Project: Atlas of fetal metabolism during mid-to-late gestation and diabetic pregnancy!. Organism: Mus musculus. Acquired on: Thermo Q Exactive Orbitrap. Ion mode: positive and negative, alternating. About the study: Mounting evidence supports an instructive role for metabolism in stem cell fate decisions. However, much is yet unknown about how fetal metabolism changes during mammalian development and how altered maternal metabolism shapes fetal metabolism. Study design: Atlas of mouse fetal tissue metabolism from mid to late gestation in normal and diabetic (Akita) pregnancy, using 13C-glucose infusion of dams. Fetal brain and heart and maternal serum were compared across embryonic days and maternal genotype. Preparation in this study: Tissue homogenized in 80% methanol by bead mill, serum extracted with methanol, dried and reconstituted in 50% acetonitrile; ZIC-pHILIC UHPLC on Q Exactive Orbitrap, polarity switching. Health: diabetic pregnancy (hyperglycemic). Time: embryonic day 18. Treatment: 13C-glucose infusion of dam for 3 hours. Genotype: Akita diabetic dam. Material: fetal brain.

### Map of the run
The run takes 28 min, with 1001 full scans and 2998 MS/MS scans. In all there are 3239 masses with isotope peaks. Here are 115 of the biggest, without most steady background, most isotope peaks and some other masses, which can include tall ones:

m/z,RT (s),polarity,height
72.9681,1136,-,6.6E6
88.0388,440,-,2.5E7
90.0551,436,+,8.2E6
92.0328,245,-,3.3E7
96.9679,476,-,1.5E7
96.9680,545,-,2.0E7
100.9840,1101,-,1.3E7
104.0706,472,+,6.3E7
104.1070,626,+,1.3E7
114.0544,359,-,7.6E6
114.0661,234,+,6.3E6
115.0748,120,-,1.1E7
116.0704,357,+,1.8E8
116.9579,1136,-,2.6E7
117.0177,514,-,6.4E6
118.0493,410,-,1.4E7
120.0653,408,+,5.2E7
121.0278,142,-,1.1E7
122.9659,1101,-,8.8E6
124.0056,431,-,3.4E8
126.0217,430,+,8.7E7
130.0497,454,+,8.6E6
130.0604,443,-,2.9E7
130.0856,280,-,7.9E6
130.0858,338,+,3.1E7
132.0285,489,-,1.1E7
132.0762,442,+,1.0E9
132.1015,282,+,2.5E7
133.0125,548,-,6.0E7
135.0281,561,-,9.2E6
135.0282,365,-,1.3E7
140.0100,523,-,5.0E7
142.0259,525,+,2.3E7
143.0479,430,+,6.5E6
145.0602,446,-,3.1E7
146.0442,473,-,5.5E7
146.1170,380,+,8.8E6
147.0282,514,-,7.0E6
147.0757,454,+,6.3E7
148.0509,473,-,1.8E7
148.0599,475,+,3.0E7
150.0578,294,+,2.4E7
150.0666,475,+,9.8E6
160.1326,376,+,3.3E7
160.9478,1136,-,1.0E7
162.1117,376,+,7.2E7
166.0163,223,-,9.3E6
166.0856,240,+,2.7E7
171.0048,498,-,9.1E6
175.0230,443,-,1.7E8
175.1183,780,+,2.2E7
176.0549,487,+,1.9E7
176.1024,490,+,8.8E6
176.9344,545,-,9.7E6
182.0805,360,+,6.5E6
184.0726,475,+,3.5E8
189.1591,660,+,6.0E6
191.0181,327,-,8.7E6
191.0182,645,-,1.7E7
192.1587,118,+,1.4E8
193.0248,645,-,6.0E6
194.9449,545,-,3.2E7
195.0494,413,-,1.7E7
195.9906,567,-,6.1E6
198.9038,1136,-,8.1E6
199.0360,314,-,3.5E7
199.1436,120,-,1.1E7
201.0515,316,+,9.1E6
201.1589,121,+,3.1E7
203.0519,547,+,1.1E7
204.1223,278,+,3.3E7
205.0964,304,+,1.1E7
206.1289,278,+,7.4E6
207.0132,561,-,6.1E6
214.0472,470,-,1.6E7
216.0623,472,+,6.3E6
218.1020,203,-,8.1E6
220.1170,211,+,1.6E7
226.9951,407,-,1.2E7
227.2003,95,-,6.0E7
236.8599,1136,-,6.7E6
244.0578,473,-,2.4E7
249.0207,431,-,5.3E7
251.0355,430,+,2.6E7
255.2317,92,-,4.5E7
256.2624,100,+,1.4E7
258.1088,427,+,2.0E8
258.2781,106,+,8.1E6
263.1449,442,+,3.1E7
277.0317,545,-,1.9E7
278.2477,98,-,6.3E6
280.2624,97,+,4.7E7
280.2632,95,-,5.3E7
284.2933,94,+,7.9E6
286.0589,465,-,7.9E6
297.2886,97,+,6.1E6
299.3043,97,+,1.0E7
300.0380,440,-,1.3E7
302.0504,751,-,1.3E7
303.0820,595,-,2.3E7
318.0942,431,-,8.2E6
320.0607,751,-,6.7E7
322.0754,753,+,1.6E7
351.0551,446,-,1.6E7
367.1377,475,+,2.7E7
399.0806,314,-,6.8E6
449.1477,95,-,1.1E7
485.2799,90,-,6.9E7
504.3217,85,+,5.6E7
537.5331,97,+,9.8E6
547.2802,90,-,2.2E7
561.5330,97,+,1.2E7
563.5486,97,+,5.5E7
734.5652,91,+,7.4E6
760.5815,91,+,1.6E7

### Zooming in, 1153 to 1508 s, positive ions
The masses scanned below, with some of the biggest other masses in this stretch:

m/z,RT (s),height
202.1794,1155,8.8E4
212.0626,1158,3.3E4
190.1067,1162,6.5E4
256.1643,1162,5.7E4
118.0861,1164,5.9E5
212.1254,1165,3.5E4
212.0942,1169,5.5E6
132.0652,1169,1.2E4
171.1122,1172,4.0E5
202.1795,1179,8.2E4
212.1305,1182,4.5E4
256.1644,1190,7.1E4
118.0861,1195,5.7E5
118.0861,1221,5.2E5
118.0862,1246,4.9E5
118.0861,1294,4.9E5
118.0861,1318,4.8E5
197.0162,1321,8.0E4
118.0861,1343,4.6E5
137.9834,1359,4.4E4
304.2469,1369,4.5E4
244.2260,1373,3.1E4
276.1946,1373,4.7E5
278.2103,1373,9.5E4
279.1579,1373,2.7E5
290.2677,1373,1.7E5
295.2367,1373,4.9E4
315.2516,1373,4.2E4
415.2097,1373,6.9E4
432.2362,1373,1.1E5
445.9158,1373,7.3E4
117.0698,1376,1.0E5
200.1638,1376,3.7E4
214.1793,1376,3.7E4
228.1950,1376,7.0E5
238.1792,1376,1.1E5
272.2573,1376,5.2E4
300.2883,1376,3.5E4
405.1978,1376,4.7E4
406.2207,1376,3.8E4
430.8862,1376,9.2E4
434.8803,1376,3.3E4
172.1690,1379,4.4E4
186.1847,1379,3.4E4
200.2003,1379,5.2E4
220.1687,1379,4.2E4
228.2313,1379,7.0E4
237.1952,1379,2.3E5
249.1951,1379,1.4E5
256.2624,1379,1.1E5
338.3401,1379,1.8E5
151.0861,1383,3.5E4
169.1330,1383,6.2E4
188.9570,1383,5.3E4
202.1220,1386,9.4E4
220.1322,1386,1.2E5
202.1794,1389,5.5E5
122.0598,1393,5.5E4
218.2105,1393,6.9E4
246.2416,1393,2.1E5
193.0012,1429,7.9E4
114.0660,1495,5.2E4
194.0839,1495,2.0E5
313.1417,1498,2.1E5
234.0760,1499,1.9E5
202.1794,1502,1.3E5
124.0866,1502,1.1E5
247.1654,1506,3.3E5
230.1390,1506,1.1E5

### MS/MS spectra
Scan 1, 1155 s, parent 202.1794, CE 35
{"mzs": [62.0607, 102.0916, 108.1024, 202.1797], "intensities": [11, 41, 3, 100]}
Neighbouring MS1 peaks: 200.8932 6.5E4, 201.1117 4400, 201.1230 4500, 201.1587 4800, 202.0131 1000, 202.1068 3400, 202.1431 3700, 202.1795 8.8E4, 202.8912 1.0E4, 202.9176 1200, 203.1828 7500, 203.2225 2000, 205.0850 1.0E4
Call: The ion is C11H24NO2+. Confidence 0.98.
Peaks: m/z 62.0607 C2H8NO+; m/z 102.0916 C5H12NO+; m/z 202.1797 C11H24NO2+ precursor
Structure candidates for C11H23NO2 [M+H]+, most likely first: 4-Hydroxy-1-(2-hydroxyethyl)-2,2,6,6-tetramethylpiperidine, CC1(C)CC(O)CC(C)(C)N1CCO 46%; other 54%

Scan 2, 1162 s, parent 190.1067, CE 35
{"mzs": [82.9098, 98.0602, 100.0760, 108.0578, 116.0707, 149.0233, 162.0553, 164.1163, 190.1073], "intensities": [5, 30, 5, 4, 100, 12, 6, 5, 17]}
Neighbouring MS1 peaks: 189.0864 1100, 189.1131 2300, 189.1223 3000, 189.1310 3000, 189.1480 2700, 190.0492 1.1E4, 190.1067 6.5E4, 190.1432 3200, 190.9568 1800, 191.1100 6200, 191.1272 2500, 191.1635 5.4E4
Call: The ion is C8H16NO4+. Confidence 1.00. Class: Carboxylic acids and derivatives.
Peaks: m/z 98.0602 C5H8NO+ (loss of C3H8O3); m/z 100.0760 C5H10NO+ (loss of C3H6O3); m/z 116.0707 C5H10NO2+ (loss of C3H6O2); m/z 190.1073 C8H16NO4+ precursor

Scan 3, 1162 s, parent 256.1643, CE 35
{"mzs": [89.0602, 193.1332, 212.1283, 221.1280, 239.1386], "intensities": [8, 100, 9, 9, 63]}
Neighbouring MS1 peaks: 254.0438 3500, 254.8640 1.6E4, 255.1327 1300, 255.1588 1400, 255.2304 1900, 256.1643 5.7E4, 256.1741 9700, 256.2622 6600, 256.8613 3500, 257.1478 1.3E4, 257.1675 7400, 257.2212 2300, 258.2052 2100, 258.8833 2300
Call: C12H22N3O3+; most likely C12H18N2O3 as [M+NH4]+. No structure assigned. Confidence 0.93.
Peaks: m/z 193.1332 C11H17N2O+ (loss of CH5NO2); m/z 212.1283 C11H18NO3+ (loss of CH4N2); m/z 221.1280 C12H17N2O2+ (loss of H2O + NH3); m/z 239.1386 C12H19N2O3+ (loss of NH3)

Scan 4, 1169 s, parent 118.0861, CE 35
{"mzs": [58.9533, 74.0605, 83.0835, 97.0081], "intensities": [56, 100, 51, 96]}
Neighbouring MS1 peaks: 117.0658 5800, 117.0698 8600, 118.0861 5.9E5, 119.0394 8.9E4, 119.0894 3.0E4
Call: The ion is C5H12NO2+. Some main peaks are unassigned, so the spectrum may be mixed.

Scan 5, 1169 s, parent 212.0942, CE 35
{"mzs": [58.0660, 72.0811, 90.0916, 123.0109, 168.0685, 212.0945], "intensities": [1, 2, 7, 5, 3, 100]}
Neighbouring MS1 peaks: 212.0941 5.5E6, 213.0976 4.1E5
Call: The ion is C7H18NO4S+. Confidence 1.00. Class: Organic sulfonic acids and derivatives.
Peaks: m/z 58.0660 C3H8N+; m/z 72.0811 C4H10N+; m/z 90.0916 C4H12NO+; m/z 123.0109 C3H7O3S+ (loss of C4H11NO); m/z 168.0685 C5H14NO3S+ (loss of C2H4O); m/z 212.0945 C7H18NO4S+ precursor

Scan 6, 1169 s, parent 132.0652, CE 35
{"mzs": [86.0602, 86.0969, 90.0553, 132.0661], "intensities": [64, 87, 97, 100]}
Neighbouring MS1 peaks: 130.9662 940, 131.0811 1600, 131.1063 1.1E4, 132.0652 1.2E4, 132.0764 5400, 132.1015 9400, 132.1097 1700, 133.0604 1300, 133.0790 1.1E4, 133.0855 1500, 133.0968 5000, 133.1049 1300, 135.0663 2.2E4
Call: C5H10NO3+; most likely C5H9NO3 as [M+H]+. No structure assigned. Confidence 0.97.
Peaks: m/z 86.0602 C4H8NO+ (loss of CH2O2); m/z 90.0553 C3H8NO2+ (loss of C2H2O); m/z 132.0661 C5H10NO3+ precursor
Structure candidates for C5H9NO3 [M+H]+, most likely first: N-acetylalanine, CC(=O)NC(C)C(=O)O 38%; N-Acetyl-beta-alanine, CC(=O)NCCC(=O)O 3%; other 59%

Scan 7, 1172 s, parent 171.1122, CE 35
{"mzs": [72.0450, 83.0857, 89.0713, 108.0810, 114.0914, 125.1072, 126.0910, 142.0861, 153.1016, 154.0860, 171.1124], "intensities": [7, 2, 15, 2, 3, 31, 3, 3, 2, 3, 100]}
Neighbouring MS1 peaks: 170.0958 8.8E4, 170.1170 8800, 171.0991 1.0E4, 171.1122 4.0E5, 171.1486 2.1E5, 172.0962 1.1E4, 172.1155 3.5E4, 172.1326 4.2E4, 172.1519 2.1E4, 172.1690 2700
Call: The ion is C8H15N2O2+. Confidence 0.99.
Peaks: m/z 72.0450 C3H6NO+ (loss of C5H9NO); m/z 83.0857 C6H11+ (loss of C2H4N2O2); m/z 89.0713 C3H9N2O+ (loss of C5H6O); m/z 108.0810 C7H10N+ (loss of CH5NO2); m/z 114.0914 C6H12NO+ (loss of C2H3NO); m/z 125.1072 C7H13N2+ (loss of CH2O2); m/z 126.0910 C7H12NO+ (loss of CH3NO); m/z 142.0861 C7H12NO2+ (loss of CH3N); m/z 153.1016 C8H13N2O+ (loss of H2O); m/z 154.0860 C8H12NO2+ (loss of NH3); m/z 171.1124 C8H15N2O2+ precursor
Structure candidates for C8H14N2O2 [M+H]+, most likely first: 1,5-diazecane-2,6-dione, O=C1CCCCNC(=O)CCN1 10%; other 90%

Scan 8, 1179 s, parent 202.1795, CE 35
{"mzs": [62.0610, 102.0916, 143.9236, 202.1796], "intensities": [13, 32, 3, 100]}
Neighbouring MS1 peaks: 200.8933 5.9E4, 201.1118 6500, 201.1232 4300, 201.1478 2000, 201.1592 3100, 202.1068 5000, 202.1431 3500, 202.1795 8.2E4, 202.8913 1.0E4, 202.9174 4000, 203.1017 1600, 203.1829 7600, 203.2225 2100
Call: The ion is C11H24NO2+. Confidence 0.98.
Peaks: m/z 102.0916 C5H12NO+; m/z 202.1796 C11H24NO2+ precursor
Structure candidates for C11H23NO2 [M+H]+, most likely first: 4-Hydroxy-1-(2-hydroxyethyl)-2,2,6,6-tetramethylpiperidine, CC1(C)CC(O)CC(C)(C)N1CCO 46%; other 54%

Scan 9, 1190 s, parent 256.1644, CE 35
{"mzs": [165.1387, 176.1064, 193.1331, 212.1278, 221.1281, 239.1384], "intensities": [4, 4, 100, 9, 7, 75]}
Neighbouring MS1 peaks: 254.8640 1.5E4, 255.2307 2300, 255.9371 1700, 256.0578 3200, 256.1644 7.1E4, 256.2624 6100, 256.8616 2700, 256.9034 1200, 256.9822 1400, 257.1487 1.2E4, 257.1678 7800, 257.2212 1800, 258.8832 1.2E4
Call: C12H22N3O3+; most likely C12H18N2O3 as [M+NH4]+. No structure assigned. Confidence 0.94.
Peaks: m/z 165.1387 C10H17N2+ (loss of C2H5NO3); m/z 176.1064 C11H14NO+; m/z 193.1331 C11H17N2O+ (loss of CH5NO2); m/z 212.1278 C11H18NO3+ (loss of CH4N2); m/z 221.1281 C12H17N2O2+ (loss of H2O + NH3); m/z 239.1384 C12H19N2O3+ (loss of NH3)

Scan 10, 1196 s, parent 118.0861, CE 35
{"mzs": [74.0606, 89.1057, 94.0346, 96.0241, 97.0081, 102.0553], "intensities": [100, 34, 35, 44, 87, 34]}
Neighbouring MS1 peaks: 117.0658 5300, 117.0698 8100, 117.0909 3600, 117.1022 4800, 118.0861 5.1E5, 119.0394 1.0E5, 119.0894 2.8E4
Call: Tentative composition C5H12NO2+. Some main peaks are unassigned, so the spectrum may be mixed.

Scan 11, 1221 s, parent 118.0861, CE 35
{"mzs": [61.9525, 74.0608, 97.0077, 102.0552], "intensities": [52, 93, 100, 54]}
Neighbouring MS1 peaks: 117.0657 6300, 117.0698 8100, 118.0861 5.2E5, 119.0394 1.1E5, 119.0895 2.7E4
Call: The ion is C5H12NO2+. Some main peaks are unassigned, so the spectrum may be mixed.

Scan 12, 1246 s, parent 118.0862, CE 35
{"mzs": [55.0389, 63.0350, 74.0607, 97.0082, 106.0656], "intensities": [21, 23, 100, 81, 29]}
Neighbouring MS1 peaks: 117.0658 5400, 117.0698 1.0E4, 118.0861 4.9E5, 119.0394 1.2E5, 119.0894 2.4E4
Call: Tentative composition C5H12NO2+. Some main peaks are unassigned, so the spectrum may be mixed.

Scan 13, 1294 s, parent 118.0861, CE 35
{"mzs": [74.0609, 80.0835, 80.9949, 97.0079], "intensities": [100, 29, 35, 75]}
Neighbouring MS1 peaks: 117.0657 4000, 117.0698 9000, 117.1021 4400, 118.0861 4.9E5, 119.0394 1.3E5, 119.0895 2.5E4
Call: Tentative composition C5H12NO2+.

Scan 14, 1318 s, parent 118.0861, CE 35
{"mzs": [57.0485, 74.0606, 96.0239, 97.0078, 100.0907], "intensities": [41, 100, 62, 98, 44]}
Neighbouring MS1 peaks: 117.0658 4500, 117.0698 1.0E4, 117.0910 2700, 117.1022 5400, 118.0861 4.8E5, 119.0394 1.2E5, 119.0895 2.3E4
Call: The ion is C5H12NO2+. Some main peaks are unassigned, so the spectrum may be mixed.

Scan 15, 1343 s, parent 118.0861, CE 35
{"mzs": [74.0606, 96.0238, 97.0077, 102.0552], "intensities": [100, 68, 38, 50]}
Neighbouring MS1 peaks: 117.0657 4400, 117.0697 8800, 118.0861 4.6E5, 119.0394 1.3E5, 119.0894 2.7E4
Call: Tentative composition C5H12NO2+. Confidence 0.81.
Peaks: m/z 74.0606 C3H8NO+ (loss of C2H4O); m/z 102.0552 C4H8NO2+ (loss of CH4)

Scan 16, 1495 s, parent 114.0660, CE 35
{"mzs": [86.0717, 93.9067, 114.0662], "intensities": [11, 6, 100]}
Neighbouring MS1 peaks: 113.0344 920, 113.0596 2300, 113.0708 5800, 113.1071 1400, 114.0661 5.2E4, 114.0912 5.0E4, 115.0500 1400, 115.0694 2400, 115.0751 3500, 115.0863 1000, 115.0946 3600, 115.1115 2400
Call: C4H8N3O+; most likely C4H7N3O as [M+H]+. No structure assigned. A better scan would help confirm this. Confidence 0.72. The spectrum may be mixed.
Peaks: m/z 86.0717 C3H8N3+ (loss of CO); m/z 114.0662 C4H8N3O+ precursor
Structure candidates, most likely first: Creatinine, CN1CC(=O)NC1=N as [M+H]+ 22%; Creatine, CN(CC(=O)O)C(=N)N as [M+H-H2O]+ 5%; 4-methyl-3H-1,2,4-triazole-2-carbaldehyde, CN1C=NN(C=O)C1 as [M+H]+ 3%; other 70%

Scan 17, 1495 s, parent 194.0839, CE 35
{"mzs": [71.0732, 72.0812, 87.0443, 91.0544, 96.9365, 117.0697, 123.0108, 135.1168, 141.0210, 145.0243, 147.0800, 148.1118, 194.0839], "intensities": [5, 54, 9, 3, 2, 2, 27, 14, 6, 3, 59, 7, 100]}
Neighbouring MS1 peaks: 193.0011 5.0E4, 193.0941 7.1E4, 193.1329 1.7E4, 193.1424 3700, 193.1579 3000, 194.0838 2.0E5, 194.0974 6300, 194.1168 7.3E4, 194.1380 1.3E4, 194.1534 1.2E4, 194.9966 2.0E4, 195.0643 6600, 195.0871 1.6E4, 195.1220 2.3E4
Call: C7H16NO3S+; most likely C7H17NO4S as [M+H-H2O]+. No structure assigned. A better scan would help confirm this. Confidence 0.71.
Peaks: m/z 72.0812 C4H10N+; m/z 87.0443 C4H7O2+; m/z 91.0544 C7H7+; m/z 123.0108 C3H7O3S+ (loss of C4H9N); m/z 194.0839 C7H16NO3S+ precursor
Structure candidates for C7H17NO4S [M+H-H2O]+, most likely first: 3-[2-hydroxypropyl(methyl)amino]propane-1-sulfonic acid, CC(O)CN(C)CCCS(=O)(=O)O 32%; other 68%

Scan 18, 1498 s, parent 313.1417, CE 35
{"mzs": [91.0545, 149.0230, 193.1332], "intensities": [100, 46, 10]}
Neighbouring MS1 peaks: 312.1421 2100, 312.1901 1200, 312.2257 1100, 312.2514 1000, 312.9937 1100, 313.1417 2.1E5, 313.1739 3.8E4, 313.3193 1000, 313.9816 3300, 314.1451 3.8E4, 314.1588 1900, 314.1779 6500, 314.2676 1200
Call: [M+H]+ of C19H20O4; probably Benzyl butyl phthalate, CCCCOC(=O)c1ccccc1C(=O)OCc1ccccc1 or a near isomer. Confidence 0.86. Class: Benzene and substituted derivatives.
Peaks: m/z 91.0545 C7H7+; m/z 149.0230 C8H5O3+

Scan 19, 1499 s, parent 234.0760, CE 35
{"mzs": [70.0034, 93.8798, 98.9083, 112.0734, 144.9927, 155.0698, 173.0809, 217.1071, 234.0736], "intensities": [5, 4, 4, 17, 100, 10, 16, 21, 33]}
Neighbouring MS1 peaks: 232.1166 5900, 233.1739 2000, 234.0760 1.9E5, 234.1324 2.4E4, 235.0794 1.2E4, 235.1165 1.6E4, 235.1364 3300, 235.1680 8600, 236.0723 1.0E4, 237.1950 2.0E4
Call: [M+Na]+ of C7H17NO4S; best candidate, uncertain: C[N+](C)(CCO)CCCS(=O)(=O)[O-]. Confidence 0.59. Class: Organic sulfonic acids and derivatives.
Peaks: m/z 112.0734 C4H11NNaO+; m/z 144.9927 C3H6NaO3S+ (loss of C4H11NO)
Structure candidates for C7H17NO4S [M+Na]+, most likely first: C[N+](C)(CCO)CCCS(=O)(=O)[O-] 59%; other 41%

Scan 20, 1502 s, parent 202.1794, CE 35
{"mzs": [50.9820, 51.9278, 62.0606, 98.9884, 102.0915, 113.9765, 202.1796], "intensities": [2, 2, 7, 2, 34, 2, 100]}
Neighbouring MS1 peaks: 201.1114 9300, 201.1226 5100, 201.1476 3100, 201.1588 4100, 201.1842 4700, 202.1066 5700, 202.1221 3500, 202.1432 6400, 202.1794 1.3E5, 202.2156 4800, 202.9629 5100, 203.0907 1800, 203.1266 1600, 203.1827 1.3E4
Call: [M+H]+ of C11H23NO2, probably 4-Hydroxy-1-(2-hydroxyethyl)-2,2,6,6-tetramethylpiperidine, CC1(C)CC(O)CC(C)(C)N1CCO. Confidence 0.75.
Peaks: m/z 62.0606 C2H8NO+; m/z 102.0915 C5H12NO+; m/z 202.1796 C11H24NO2+ precursor
Structure candidates for C11H23NO2 [M+H]+, most likely first: 4-Hydroxy-1-(2-hydroxyethyl)-2,2,6,6-tetramethylpiperidine, CC1(C)CC(O)CC(C)(C)N1CCO 75%; other 25%

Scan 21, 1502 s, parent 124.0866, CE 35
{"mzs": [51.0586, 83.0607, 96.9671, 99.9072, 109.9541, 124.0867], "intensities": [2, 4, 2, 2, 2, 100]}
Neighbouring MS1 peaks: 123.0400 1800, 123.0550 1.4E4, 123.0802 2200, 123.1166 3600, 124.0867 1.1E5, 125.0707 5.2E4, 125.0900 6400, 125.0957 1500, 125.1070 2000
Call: The ion is C6H10N3+. A better scan would help confirm this.

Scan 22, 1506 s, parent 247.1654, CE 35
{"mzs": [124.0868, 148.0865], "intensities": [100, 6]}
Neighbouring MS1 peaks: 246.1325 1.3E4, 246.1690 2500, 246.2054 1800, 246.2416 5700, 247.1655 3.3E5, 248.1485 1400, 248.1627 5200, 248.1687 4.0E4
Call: Tentative composition C12H19N6+. Confidence 0.74.
Peaks: m/z 124.0868 C6H10N3+; m/z 148.0865 C8H10N3+ (loss of C4H9N3)

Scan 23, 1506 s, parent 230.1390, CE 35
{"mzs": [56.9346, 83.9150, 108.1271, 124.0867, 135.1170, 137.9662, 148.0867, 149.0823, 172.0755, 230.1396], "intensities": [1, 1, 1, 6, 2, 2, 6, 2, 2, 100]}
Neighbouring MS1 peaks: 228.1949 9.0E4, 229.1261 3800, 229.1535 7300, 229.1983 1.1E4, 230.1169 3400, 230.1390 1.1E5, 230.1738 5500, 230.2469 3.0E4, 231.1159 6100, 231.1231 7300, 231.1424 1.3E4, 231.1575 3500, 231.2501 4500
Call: The ion is C12H16N5+. A better scan would help confirm this. Confidence 0.96.
Peaks: m/z 124.0867 C6H10N3+; m/z 148.0867 C8H10N3+ (loss of C4H6N2); m/z 149.0823 C7H9N4+ (loss of C5H7N); m/z 230.1396 C12H16N5+ precursor

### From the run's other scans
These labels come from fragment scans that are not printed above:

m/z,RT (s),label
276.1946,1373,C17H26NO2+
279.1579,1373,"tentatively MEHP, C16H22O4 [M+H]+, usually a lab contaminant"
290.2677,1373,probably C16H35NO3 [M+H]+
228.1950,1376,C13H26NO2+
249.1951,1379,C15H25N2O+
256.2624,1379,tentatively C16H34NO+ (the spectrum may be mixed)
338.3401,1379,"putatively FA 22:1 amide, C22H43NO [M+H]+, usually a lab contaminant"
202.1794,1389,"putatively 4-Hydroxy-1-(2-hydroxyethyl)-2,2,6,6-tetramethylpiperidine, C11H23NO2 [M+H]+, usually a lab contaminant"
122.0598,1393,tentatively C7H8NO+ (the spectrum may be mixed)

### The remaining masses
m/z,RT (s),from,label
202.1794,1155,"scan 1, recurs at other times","C11H24NO2+ (perhaps background, or a peak's tail)"
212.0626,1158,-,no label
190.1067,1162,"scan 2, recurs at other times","C8H16NO4+ (perhaps background, or a peak's tail)"
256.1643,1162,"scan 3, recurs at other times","probably C12H18N2O3 [M+NH4]+ (perhaps background, or a peak's tail)"
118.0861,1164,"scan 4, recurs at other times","probably C5H12NO2+ (the spectrum may be mixed) (perhaps background, or a peak's tail)"
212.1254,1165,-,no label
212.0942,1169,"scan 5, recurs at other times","C7H18NO4S+ (perhaps background, or a peak's tail)"
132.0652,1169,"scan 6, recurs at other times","probably C5H9NO3 [M+H]+ (perhaps background, or a peak's tail)"
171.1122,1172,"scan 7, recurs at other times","C8H15N2O2+ (perhaps background, or a peak's tail)"
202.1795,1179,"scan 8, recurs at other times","C11H24NO2+ (perhaps background, or a peak's tail)"
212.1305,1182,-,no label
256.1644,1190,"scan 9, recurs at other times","probably C12H18N2O3 [M+NH4]+ (perhaps background, or a peak's tail)"
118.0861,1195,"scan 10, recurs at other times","tentatively C5H12NO2+ (the spectrum may be mixed) (perhaps background, or a peak's tail)"
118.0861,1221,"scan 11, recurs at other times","probably C5H12NO2+ (the spectrum may be mixed) (perhaps background, or a peak's tail)"
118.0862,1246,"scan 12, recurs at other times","tentatively C5H12NO2+ (the spectrum may be mixed) (perhaps background, or a peak's tail)"
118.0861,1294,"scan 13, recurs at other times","tentatively C5H12NO2+ (perhaps background, or a peak's tail)"
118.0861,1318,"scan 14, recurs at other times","probably C5H12NO2+ (the spectrum may be mixed) (perhaps background, or a peak's tail)"
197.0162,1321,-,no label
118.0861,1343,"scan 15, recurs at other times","tentatively C5H12NO2+ (perhaps background, or a peak's tail)"
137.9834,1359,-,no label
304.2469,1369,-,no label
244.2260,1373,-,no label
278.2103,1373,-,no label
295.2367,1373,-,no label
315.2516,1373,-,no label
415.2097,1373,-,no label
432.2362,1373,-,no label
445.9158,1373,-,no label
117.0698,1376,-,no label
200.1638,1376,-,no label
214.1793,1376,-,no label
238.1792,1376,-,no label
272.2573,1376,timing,probably [M+H-H2O]+ of the molecule that gives 290.2677 (C16H35NO3)
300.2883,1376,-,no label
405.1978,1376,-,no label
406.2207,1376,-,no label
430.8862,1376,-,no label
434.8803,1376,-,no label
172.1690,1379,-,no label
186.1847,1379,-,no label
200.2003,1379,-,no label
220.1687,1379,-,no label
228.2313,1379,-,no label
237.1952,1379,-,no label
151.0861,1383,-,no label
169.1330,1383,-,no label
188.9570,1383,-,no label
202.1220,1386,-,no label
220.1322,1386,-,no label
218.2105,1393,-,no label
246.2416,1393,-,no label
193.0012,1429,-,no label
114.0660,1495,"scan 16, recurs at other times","probably C4H7N3O [M+H]+ (the spectrum may be mixed) (perhaps background, or a peak's tail)"
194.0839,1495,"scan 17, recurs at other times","probably C7H17NO4S [M+H-H2O]+ (perhaps background, or a peak's tail)"
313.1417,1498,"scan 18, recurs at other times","likely Benzyl butyl phthalate or an isomer, C19H20O4 [M+H]+, usually a lab contaminant (perhaps background, or a peak's tail)"
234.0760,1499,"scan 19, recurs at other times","tentatively C[N+](C)(CCO)CCCS(=O)(=O)[O-], C7H17NO4S [M+Na]+, usually a lab contaminant (perhaps background, or a peak's tail)"
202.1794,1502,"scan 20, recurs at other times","likely 4-Hydroxy-1-(2-hydroxyethyl)-2,2,6,6-tetramethylpiperidine, C11H23NO2 [M+H]+, usually a lab contaminant (perhaps background, or a peak's tail)"
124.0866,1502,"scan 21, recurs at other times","probably C6H10N3+ (perhaps background, or a peak's tail)"
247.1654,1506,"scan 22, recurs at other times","tentatively C12H19N6+ (perhaps background, or a peak's tail)"
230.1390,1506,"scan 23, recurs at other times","probably C12H16N5+ (perhaps background, or a peak's tail)"

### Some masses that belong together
- At 1373 s, 2 masses probably come from one molecule, C16H35NO3: 290.2677 [M+H]+ and 272.2573 [M+H-H2O]+.